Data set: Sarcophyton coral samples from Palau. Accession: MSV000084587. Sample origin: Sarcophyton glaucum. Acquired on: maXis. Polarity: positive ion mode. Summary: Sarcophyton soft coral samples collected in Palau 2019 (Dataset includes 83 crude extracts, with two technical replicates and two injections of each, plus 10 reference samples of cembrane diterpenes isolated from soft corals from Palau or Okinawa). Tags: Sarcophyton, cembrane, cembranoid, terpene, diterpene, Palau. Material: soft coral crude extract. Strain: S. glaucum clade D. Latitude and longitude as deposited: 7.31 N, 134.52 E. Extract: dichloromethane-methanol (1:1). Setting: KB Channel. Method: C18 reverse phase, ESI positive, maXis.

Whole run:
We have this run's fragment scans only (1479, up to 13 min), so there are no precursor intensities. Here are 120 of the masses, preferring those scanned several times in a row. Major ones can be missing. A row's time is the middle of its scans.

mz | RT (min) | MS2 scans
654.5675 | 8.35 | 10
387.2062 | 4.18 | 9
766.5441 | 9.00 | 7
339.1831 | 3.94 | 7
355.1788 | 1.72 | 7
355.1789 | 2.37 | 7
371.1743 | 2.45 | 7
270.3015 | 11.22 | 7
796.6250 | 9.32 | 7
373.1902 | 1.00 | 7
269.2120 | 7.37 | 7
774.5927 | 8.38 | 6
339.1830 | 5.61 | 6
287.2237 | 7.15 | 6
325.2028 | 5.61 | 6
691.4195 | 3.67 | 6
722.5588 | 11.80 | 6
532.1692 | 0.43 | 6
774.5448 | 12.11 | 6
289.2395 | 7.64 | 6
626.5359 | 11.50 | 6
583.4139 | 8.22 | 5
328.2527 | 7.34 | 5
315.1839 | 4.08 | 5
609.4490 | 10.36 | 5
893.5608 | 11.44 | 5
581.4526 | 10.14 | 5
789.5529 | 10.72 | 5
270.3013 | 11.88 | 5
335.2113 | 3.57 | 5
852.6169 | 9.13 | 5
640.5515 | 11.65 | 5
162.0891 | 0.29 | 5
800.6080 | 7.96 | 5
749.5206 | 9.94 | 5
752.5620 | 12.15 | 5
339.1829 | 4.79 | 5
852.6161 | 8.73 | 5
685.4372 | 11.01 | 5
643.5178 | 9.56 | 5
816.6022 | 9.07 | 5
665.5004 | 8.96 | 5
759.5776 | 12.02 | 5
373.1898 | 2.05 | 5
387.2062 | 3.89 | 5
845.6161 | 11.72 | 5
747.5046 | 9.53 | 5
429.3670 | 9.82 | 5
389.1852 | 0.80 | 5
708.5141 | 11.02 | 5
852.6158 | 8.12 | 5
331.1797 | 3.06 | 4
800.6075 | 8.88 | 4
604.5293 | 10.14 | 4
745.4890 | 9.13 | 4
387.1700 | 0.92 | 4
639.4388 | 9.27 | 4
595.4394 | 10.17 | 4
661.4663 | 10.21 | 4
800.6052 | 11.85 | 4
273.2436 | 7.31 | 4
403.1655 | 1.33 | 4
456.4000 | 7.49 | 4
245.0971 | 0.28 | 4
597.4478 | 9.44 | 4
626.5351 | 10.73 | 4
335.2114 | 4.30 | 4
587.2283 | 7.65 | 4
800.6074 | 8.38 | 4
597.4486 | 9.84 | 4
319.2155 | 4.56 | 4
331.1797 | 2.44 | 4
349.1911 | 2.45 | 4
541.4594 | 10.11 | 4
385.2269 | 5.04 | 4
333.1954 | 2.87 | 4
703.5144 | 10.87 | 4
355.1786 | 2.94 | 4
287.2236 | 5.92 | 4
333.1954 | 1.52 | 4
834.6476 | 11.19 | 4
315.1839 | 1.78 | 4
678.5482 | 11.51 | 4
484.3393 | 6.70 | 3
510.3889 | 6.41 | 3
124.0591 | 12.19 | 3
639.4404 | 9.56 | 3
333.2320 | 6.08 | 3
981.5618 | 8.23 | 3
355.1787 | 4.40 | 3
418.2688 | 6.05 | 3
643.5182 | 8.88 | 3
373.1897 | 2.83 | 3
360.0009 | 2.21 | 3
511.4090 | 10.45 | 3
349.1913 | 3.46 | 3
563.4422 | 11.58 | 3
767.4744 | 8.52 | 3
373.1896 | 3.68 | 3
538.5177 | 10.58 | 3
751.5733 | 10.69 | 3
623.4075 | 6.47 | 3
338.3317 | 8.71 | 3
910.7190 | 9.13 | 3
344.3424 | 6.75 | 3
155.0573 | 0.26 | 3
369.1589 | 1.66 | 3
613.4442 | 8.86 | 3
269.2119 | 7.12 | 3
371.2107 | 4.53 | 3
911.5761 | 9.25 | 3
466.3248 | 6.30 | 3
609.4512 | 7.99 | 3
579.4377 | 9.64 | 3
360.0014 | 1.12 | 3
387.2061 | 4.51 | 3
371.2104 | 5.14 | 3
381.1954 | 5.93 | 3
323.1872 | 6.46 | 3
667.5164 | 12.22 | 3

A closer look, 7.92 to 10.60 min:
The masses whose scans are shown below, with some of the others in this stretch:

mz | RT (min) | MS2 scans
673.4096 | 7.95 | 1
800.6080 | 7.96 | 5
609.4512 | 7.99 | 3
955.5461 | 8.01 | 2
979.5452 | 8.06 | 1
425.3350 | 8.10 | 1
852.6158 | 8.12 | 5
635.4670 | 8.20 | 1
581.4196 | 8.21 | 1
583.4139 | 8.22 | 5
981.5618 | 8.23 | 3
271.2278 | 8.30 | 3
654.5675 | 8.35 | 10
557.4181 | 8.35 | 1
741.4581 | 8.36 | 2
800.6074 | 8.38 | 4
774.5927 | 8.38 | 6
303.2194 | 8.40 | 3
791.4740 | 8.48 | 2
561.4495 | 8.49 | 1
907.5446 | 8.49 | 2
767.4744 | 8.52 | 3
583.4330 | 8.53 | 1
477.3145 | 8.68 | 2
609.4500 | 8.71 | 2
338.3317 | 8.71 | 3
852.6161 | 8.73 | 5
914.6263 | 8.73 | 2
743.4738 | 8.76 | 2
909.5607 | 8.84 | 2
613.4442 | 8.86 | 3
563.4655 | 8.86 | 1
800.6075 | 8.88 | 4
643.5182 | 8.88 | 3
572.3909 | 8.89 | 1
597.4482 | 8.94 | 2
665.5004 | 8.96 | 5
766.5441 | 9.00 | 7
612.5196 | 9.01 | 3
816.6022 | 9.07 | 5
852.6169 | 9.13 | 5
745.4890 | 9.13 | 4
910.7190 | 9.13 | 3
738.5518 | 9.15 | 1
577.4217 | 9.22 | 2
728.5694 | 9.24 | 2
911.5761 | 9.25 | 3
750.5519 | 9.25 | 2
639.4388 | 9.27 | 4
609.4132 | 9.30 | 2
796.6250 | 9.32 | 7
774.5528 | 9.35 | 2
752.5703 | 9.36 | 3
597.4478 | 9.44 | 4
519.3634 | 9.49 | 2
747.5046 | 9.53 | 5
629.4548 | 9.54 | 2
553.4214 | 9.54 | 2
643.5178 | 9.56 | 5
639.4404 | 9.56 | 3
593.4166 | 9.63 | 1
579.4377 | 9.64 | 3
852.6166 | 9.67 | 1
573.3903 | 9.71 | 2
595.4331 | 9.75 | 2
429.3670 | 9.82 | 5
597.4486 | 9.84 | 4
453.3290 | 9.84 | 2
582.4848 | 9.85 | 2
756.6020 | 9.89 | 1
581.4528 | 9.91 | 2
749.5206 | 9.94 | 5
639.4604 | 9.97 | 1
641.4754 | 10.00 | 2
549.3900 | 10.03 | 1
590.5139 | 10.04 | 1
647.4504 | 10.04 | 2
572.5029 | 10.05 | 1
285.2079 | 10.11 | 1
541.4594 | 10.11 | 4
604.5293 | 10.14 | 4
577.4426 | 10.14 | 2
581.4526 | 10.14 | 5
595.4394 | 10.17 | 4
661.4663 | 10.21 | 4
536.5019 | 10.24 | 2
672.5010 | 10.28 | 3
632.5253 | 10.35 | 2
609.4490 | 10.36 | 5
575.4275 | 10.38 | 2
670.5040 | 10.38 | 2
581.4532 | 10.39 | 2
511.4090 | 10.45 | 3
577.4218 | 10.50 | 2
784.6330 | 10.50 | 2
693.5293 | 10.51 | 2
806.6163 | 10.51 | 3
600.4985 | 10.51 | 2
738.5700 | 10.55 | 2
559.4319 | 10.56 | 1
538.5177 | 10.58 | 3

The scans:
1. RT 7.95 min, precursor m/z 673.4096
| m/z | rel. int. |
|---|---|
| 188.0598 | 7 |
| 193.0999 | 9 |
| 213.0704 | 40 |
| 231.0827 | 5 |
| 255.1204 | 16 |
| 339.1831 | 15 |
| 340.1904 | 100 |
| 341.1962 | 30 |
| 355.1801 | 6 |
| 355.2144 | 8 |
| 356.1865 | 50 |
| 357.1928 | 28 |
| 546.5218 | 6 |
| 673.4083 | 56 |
Formula candidates: C34H61N2O9S+, score 0.08. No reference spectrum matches.

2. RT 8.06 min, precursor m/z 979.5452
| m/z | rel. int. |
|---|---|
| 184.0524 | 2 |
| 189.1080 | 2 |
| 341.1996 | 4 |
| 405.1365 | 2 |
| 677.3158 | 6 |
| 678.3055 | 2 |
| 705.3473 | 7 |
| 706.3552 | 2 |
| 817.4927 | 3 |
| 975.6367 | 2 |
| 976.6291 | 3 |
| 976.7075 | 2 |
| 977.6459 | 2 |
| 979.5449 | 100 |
Precursor loses C6H10O5 to 817.4927. No confident formula. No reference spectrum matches.

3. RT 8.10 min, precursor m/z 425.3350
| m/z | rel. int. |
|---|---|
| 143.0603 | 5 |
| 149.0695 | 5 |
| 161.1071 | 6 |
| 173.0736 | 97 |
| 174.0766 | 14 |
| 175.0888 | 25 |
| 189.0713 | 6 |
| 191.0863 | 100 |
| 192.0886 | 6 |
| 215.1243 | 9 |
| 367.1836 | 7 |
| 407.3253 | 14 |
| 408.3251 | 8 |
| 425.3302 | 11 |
Low-mass fragments fit 161.1071 C10H13N2+, 143.0603 C9H7N2+. No confident formula. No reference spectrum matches.

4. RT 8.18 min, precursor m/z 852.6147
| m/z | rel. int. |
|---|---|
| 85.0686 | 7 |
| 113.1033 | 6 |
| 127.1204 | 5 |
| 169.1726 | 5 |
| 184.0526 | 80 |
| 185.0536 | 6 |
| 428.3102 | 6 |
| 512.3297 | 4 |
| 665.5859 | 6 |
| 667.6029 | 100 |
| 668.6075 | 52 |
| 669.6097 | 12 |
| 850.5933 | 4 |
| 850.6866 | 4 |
Ion formula probably C48H87NO9P+.
Peak formulas, by exact mass: 667.6029 C45H79O3+

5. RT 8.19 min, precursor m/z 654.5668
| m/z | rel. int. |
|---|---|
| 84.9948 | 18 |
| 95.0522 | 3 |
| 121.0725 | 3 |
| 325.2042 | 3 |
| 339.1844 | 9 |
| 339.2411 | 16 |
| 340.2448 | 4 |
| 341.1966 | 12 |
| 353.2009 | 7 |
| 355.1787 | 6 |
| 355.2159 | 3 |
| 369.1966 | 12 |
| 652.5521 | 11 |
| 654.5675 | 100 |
No confident formula. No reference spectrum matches.

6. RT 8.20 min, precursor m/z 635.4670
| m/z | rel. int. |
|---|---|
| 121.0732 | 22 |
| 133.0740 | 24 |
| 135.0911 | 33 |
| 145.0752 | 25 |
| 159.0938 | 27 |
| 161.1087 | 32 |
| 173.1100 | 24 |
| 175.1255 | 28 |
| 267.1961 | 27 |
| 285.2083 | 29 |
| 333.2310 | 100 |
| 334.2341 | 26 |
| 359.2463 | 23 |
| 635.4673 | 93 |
Low-mass fragments fit 135.0911 C8H11N2+. No confident formula. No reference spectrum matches.

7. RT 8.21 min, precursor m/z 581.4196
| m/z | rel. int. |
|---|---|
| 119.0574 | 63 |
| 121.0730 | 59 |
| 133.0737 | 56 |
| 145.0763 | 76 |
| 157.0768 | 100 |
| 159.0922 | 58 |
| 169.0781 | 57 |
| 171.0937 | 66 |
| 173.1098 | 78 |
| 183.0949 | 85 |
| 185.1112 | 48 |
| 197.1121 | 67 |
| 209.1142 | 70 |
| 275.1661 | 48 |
No confident formula. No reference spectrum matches.

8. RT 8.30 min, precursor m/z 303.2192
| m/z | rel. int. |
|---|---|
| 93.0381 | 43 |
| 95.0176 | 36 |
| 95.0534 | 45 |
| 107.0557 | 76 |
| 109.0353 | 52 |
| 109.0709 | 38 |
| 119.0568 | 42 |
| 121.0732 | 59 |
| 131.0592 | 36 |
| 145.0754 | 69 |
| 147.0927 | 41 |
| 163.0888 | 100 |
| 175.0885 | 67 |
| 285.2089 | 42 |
Precursor loses H2O to 285.2089. No confident formula. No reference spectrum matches.

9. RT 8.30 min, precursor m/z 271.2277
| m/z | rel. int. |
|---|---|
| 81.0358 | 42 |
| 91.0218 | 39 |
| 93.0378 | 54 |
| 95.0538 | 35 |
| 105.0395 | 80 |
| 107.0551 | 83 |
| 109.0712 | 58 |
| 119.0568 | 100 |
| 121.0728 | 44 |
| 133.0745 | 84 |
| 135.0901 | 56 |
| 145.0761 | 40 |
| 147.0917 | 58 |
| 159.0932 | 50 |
No confident formula. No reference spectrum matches.

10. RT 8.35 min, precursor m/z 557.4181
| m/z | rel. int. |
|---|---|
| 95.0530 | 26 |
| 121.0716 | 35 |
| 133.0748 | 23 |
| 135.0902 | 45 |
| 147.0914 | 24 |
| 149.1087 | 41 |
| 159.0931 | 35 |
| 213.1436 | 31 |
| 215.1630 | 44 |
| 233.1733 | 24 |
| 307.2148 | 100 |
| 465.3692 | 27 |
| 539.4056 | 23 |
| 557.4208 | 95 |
Precursor loses H2O to 539.4056. No confident formula. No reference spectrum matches.

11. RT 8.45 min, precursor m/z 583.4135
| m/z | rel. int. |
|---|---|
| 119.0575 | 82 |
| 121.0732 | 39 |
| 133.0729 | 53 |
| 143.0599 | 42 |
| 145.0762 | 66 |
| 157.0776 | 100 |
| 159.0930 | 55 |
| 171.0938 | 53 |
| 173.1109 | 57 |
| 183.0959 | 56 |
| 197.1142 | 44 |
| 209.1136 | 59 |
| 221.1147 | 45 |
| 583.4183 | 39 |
Low-mass fragments fit 143.0599 C9H7N2+. No confident formula. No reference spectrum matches.

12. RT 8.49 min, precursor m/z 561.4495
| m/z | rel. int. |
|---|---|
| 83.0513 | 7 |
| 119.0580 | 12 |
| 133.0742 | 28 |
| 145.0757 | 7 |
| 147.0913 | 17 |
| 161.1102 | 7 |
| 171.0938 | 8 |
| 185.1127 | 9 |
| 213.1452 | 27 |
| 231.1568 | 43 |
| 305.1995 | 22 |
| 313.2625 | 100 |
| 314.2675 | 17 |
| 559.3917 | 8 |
No confident formula. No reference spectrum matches.

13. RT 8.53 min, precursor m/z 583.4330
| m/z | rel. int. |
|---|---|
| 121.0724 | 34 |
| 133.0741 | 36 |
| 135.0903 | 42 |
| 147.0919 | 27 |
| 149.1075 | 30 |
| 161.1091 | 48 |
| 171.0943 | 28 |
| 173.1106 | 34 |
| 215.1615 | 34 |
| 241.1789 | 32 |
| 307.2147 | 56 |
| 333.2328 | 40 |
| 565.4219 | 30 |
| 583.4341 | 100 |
Precursor loses H2O to 565.4219. Low-mass fragments fit 149.1075 C9H13N2+. No confident formula. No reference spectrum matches.

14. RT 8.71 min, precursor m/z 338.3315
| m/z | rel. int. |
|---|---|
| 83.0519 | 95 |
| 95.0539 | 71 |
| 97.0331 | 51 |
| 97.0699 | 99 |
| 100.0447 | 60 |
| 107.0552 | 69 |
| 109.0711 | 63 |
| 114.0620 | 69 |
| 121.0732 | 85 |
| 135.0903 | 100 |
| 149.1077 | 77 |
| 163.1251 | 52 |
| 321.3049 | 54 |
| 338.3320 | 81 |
Precursor loses NH3 to 321.3049. No confident formula. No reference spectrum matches.

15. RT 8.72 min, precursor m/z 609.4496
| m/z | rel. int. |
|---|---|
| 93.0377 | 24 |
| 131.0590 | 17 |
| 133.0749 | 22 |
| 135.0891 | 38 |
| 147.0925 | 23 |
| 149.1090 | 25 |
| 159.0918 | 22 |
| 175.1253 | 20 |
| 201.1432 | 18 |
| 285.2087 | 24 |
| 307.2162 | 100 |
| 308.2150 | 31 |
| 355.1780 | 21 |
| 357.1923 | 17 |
No confident formula. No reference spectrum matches.

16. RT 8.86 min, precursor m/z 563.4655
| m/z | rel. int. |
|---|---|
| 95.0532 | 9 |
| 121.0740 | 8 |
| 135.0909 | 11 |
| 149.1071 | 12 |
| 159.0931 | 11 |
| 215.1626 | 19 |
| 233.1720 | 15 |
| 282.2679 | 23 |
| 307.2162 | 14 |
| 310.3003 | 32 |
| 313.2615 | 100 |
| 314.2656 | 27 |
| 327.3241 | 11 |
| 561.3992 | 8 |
Low-mass fragments fit 149.1071 C9H13N2+. No confident formula. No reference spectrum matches.

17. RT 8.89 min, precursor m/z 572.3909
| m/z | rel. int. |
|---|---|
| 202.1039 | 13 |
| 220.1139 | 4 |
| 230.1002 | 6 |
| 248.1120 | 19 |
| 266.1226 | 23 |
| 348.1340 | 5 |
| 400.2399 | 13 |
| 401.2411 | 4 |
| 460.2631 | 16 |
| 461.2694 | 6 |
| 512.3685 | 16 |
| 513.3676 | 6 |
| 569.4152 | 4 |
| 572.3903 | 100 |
Precursor loses C2H4O2 to 512.3685. No confident formula. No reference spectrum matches.

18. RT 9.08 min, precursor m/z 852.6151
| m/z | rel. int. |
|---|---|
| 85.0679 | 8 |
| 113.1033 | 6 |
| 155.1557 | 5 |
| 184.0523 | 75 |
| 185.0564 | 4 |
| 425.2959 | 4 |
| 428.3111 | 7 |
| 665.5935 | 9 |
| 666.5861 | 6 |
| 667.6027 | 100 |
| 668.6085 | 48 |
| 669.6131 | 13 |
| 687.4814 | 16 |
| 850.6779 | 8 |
Ion formula probably C48H87NO9P+.
Peak formulas, by exact mass: 667.6027 C45H79O3+

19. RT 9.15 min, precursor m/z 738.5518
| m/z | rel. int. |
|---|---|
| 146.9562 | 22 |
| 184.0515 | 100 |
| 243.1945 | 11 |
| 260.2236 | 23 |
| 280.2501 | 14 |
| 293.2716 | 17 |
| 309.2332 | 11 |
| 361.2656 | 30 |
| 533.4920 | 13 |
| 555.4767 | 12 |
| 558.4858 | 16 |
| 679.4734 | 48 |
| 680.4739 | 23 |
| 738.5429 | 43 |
Precursor loses C6H12O6 to 558.4858. No confident formula. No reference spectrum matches.

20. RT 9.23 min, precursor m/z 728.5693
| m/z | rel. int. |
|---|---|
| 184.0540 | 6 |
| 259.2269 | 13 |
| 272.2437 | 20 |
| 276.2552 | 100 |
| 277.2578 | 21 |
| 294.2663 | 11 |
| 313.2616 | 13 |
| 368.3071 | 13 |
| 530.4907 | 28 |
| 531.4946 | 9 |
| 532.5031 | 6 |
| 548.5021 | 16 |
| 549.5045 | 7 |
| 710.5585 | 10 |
Ion formula probably C41H78NO9+. This scan alone may not settle the call.

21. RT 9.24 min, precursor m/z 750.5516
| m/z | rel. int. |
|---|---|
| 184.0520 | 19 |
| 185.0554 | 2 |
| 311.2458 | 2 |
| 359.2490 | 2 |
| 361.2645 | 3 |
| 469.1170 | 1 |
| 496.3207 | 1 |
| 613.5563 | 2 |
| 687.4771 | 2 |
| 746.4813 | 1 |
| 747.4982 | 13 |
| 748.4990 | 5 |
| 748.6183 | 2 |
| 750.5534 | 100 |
Ion formula probably C41H77NNaO9+. This ion alone may not settle the call.

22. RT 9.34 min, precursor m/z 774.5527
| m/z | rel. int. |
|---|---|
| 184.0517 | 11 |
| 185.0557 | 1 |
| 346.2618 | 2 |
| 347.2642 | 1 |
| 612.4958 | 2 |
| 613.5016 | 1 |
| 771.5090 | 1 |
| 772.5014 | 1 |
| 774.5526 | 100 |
Likely the lipid HexCer 37:4;O3 (C43H77NO9, [M+Na]+). This scan alone may not settle the call.
Peak formulas, by exact mass: 184.0517 C12H8O2+• | 612.4958 C37H67NNaO4+ | 774.5526 precursor

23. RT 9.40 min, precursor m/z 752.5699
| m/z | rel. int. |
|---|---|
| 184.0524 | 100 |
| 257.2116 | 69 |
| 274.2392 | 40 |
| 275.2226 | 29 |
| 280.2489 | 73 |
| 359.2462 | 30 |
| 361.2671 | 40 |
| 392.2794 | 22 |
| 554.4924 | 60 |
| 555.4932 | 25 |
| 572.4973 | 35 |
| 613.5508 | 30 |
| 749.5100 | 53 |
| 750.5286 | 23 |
Elutes with scan 22, and together they fit one molecule, C43H77NO9, as [M+Na]+ there and [M+H]+ here. That would make the ion C43H78NO9+.

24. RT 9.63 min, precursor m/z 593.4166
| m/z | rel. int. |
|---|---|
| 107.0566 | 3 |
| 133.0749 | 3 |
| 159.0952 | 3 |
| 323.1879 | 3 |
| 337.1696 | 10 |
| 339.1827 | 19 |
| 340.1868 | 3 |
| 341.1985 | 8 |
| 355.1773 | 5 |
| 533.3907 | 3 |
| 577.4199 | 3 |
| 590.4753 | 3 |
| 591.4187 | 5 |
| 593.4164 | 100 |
No confident formula. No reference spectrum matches.

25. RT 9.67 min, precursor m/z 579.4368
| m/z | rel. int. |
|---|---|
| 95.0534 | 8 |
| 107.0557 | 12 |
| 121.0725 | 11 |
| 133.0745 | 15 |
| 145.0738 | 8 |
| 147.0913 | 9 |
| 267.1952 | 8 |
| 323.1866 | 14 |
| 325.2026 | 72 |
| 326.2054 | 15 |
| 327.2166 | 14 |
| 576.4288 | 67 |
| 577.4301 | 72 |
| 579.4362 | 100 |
No confident formula. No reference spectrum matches.

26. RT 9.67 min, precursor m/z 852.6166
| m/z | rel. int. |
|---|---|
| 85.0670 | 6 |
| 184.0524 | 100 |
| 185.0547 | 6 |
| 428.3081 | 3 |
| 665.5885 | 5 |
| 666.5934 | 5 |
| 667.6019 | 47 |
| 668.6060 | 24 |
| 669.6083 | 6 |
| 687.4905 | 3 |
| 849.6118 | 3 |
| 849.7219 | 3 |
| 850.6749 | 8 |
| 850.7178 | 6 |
Ion formula probably C48H87NO9P+.
Peak formulas, by exact mass: 665.5885 C45H77O3+ | 666.5934 C41H81NO3P+ | 667.6019 C45H79O3+

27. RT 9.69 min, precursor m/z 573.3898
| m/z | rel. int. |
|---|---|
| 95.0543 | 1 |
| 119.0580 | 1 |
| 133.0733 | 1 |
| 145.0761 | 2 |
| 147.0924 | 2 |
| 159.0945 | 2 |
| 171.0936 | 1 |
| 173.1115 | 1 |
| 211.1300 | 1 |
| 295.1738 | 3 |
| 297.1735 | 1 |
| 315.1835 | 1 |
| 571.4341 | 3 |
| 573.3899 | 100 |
No confident formula. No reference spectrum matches.

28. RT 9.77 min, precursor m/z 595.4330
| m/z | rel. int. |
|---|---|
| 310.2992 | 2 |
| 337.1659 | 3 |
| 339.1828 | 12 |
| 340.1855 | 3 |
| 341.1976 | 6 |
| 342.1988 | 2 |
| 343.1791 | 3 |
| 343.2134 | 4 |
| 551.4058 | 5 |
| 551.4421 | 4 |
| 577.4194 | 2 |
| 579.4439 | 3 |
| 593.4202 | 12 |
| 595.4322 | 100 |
Precursor loses CO2 to 551.4421. No confident formula. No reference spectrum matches.

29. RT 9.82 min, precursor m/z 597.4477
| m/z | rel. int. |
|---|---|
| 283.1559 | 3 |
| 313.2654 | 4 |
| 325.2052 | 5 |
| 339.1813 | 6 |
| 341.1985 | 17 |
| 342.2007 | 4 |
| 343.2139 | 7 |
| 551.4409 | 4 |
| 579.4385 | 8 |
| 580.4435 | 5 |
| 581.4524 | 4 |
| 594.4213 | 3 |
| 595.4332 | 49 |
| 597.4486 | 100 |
Formula candidates: C33H61N2O7+, score 0.80. Top candidate: [M+H]+ of C33H60N2O7. Under C33H61N2O7+: fragment formulas: 579.4385 C33H59N2O6+, 551.4409 C32H59N2O5+, 339.1813 C18H27O6+. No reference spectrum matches.

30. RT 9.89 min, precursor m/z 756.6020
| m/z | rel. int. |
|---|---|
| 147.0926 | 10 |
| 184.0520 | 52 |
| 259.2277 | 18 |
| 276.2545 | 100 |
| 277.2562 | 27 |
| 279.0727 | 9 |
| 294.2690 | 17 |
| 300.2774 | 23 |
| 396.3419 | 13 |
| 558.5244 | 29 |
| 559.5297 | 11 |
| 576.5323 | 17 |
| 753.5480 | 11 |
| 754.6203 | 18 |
Ion formula probably C43H82NO9+. This scan alone may not settle the call.

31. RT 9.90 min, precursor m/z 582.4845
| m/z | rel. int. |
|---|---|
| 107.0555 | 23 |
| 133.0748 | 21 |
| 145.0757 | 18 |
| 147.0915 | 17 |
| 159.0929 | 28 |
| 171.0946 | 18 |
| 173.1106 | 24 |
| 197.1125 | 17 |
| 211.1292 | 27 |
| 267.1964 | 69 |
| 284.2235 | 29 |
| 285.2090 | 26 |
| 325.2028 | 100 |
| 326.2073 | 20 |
No confident formula. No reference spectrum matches.

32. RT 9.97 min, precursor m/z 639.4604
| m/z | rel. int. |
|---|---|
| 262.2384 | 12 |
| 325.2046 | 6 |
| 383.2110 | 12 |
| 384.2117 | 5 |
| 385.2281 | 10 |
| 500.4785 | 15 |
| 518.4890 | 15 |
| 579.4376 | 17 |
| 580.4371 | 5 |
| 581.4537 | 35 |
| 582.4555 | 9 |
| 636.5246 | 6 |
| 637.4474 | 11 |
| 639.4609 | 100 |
Precursor loses C2H4O2 to 579.4376. No confident formula. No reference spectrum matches.

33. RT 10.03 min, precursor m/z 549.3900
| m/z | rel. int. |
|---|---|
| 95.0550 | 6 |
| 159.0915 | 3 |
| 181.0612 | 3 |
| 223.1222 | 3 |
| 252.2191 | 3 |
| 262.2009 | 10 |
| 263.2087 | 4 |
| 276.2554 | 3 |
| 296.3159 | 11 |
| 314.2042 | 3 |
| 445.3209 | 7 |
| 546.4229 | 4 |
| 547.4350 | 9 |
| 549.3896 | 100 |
No confident formula. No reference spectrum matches.

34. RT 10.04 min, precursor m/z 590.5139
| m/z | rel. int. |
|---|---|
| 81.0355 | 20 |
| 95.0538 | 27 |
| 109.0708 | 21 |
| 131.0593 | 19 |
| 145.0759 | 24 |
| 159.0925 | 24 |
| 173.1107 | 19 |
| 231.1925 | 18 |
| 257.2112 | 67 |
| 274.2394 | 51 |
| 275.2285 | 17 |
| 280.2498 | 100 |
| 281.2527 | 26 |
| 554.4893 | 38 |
No confident formula. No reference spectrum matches.

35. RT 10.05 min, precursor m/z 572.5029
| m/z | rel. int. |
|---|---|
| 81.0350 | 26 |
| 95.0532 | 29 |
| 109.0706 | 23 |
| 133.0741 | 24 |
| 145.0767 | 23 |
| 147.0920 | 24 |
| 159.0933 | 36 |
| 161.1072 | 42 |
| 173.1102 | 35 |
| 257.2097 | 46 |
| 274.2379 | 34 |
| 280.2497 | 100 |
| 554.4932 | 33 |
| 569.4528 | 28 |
Low-mass fragments fit 161.1072 C10H13N2+. No confident formula. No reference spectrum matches.

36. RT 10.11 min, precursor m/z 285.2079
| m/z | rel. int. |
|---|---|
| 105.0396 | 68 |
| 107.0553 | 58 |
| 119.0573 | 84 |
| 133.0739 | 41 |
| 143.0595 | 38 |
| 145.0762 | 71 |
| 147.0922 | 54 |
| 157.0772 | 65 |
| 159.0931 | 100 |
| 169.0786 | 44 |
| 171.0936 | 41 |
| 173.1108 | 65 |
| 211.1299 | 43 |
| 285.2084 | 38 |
No confident formula. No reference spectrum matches.

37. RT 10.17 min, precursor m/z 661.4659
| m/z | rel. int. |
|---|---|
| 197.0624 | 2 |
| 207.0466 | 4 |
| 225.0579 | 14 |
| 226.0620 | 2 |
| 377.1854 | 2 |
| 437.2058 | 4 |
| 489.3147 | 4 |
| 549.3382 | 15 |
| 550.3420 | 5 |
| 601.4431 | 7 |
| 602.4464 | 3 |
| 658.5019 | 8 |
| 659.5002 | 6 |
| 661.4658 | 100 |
Ion formula probably C37H66NaO8+.

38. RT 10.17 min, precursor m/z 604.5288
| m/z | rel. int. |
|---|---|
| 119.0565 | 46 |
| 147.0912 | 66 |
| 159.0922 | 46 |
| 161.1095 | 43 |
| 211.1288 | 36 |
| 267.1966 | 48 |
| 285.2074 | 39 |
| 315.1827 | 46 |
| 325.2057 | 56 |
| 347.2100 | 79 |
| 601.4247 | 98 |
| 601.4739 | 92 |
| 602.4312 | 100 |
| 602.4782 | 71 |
No confident formula. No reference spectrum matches.

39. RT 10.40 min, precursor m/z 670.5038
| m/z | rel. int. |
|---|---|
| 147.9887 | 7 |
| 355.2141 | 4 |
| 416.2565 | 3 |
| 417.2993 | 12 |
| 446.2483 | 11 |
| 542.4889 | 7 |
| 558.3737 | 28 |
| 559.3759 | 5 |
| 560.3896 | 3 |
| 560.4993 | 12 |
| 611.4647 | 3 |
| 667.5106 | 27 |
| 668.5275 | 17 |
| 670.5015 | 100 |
No confident formula. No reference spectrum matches.

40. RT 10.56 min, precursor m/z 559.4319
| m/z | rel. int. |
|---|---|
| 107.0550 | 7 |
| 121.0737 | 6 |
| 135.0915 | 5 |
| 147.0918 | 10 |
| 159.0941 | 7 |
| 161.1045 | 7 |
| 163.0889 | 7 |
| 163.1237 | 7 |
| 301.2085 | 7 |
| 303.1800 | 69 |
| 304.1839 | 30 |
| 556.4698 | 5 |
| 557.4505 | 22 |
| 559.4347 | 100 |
Low-mass fragments fit 135.0915 C8H11N2+. No confident formula. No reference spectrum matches.

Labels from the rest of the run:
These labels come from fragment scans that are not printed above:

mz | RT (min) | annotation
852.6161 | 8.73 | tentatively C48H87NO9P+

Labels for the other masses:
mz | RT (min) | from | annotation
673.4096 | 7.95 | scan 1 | no label
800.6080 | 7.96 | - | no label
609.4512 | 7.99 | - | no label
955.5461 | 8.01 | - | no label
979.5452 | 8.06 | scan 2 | no label
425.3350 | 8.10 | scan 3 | no label
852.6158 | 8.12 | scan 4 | tentatively C48H87NO9P+
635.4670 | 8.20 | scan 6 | no label
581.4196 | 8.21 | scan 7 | no label
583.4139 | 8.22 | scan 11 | no label
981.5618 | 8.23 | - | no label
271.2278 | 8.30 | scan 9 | no label
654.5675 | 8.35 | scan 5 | no label
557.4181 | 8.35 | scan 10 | no label
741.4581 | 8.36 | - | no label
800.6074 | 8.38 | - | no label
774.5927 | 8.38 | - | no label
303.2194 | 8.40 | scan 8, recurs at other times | no label (perhaps background, or a peak's tail)
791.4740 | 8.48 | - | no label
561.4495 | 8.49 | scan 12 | no label
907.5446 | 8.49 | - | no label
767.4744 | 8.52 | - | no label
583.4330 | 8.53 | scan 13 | no label
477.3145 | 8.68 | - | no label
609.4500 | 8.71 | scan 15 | no label
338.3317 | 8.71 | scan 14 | no label
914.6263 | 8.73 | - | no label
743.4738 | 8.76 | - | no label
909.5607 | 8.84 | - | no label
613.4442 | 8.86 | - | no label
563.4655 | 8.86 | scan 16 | no label
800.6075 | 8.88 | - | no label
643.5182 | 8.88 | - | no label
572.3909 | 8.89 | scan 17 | no label
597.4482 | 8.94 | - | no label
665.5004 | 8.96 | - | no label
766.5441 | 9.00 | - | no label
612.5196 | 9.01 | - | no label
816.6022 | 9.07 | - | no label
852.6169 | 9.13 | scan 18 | tentatively C48H87NO9P+
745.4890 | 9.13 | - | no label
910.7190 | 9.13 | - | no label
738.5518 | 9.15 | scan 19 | no label
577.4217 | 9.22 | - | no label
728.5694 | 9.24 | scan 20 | tentatively C41H78NO9+
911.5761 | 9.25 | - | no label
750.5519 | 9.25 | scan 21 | tentatively C41H77NNaO9+
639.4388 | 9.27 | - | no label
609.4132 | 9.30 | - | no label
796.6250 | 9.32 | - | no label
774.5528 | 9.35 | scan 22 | likely HexCer 37:4;O3, C43H77NO9 [M+Na]+
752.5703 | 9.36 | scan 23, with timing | probably [M+H]+ of the molecule that gives 774.5528 (likely HexCer 37:4;O3)
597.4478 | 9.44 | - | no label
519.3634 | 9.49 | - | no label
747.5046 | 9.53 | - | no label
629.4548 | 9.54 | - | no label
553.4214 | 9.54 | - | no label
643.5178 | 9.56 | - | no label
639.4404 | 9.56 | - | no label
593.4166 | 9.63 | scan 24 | no label
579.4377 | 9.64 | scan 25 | no label
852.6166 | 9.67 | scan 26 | tentatively C48H87NO9P+
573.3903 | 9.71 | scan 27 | no label
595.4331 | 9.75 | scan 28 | no label
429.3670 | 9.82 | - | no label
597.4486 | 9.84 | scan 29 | no label
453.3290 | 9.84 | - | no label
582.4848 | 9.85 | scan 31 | no label
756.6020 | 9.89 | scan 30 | tentatively C43H82NO9+
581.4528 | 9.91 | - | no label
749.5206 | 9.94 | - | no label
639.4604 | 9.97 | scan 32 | no label
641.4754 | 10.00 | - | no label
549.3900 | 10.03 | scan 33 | no label
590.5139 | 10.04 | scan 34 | no label
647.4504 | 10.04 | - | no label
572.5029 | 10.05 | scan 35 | no label
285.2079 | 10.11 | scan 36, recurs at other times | no label (perhaps background, or a peak's tail)
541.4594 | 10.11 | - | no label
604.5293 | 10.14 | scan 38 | no label
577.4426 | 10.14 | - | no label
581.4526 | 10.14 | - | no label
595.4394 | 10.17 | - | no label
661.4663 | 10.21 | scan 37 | tentatively C37H66NaO8+
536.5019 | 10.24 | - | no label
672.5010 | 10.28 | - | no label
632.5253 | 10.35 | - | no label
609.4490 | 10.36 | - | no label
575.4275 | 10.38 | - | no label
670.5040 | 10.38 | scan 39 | no label
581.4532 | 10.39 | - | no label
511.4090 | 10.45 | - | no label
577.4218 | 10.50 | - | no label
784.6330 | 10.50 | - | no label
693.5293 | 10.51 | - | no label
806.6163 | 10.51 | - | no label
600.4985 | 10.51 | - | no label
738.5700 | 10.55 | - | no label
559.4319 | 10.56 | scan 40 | no label
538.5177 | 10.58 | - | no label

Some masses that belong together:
- At 9.35 min, 2 masses probably come from one molecule, likely HexCer 37:4;O3 (C43H77NO9): 774.5528 [M+Na]+ and 752.5703 [M+H]+.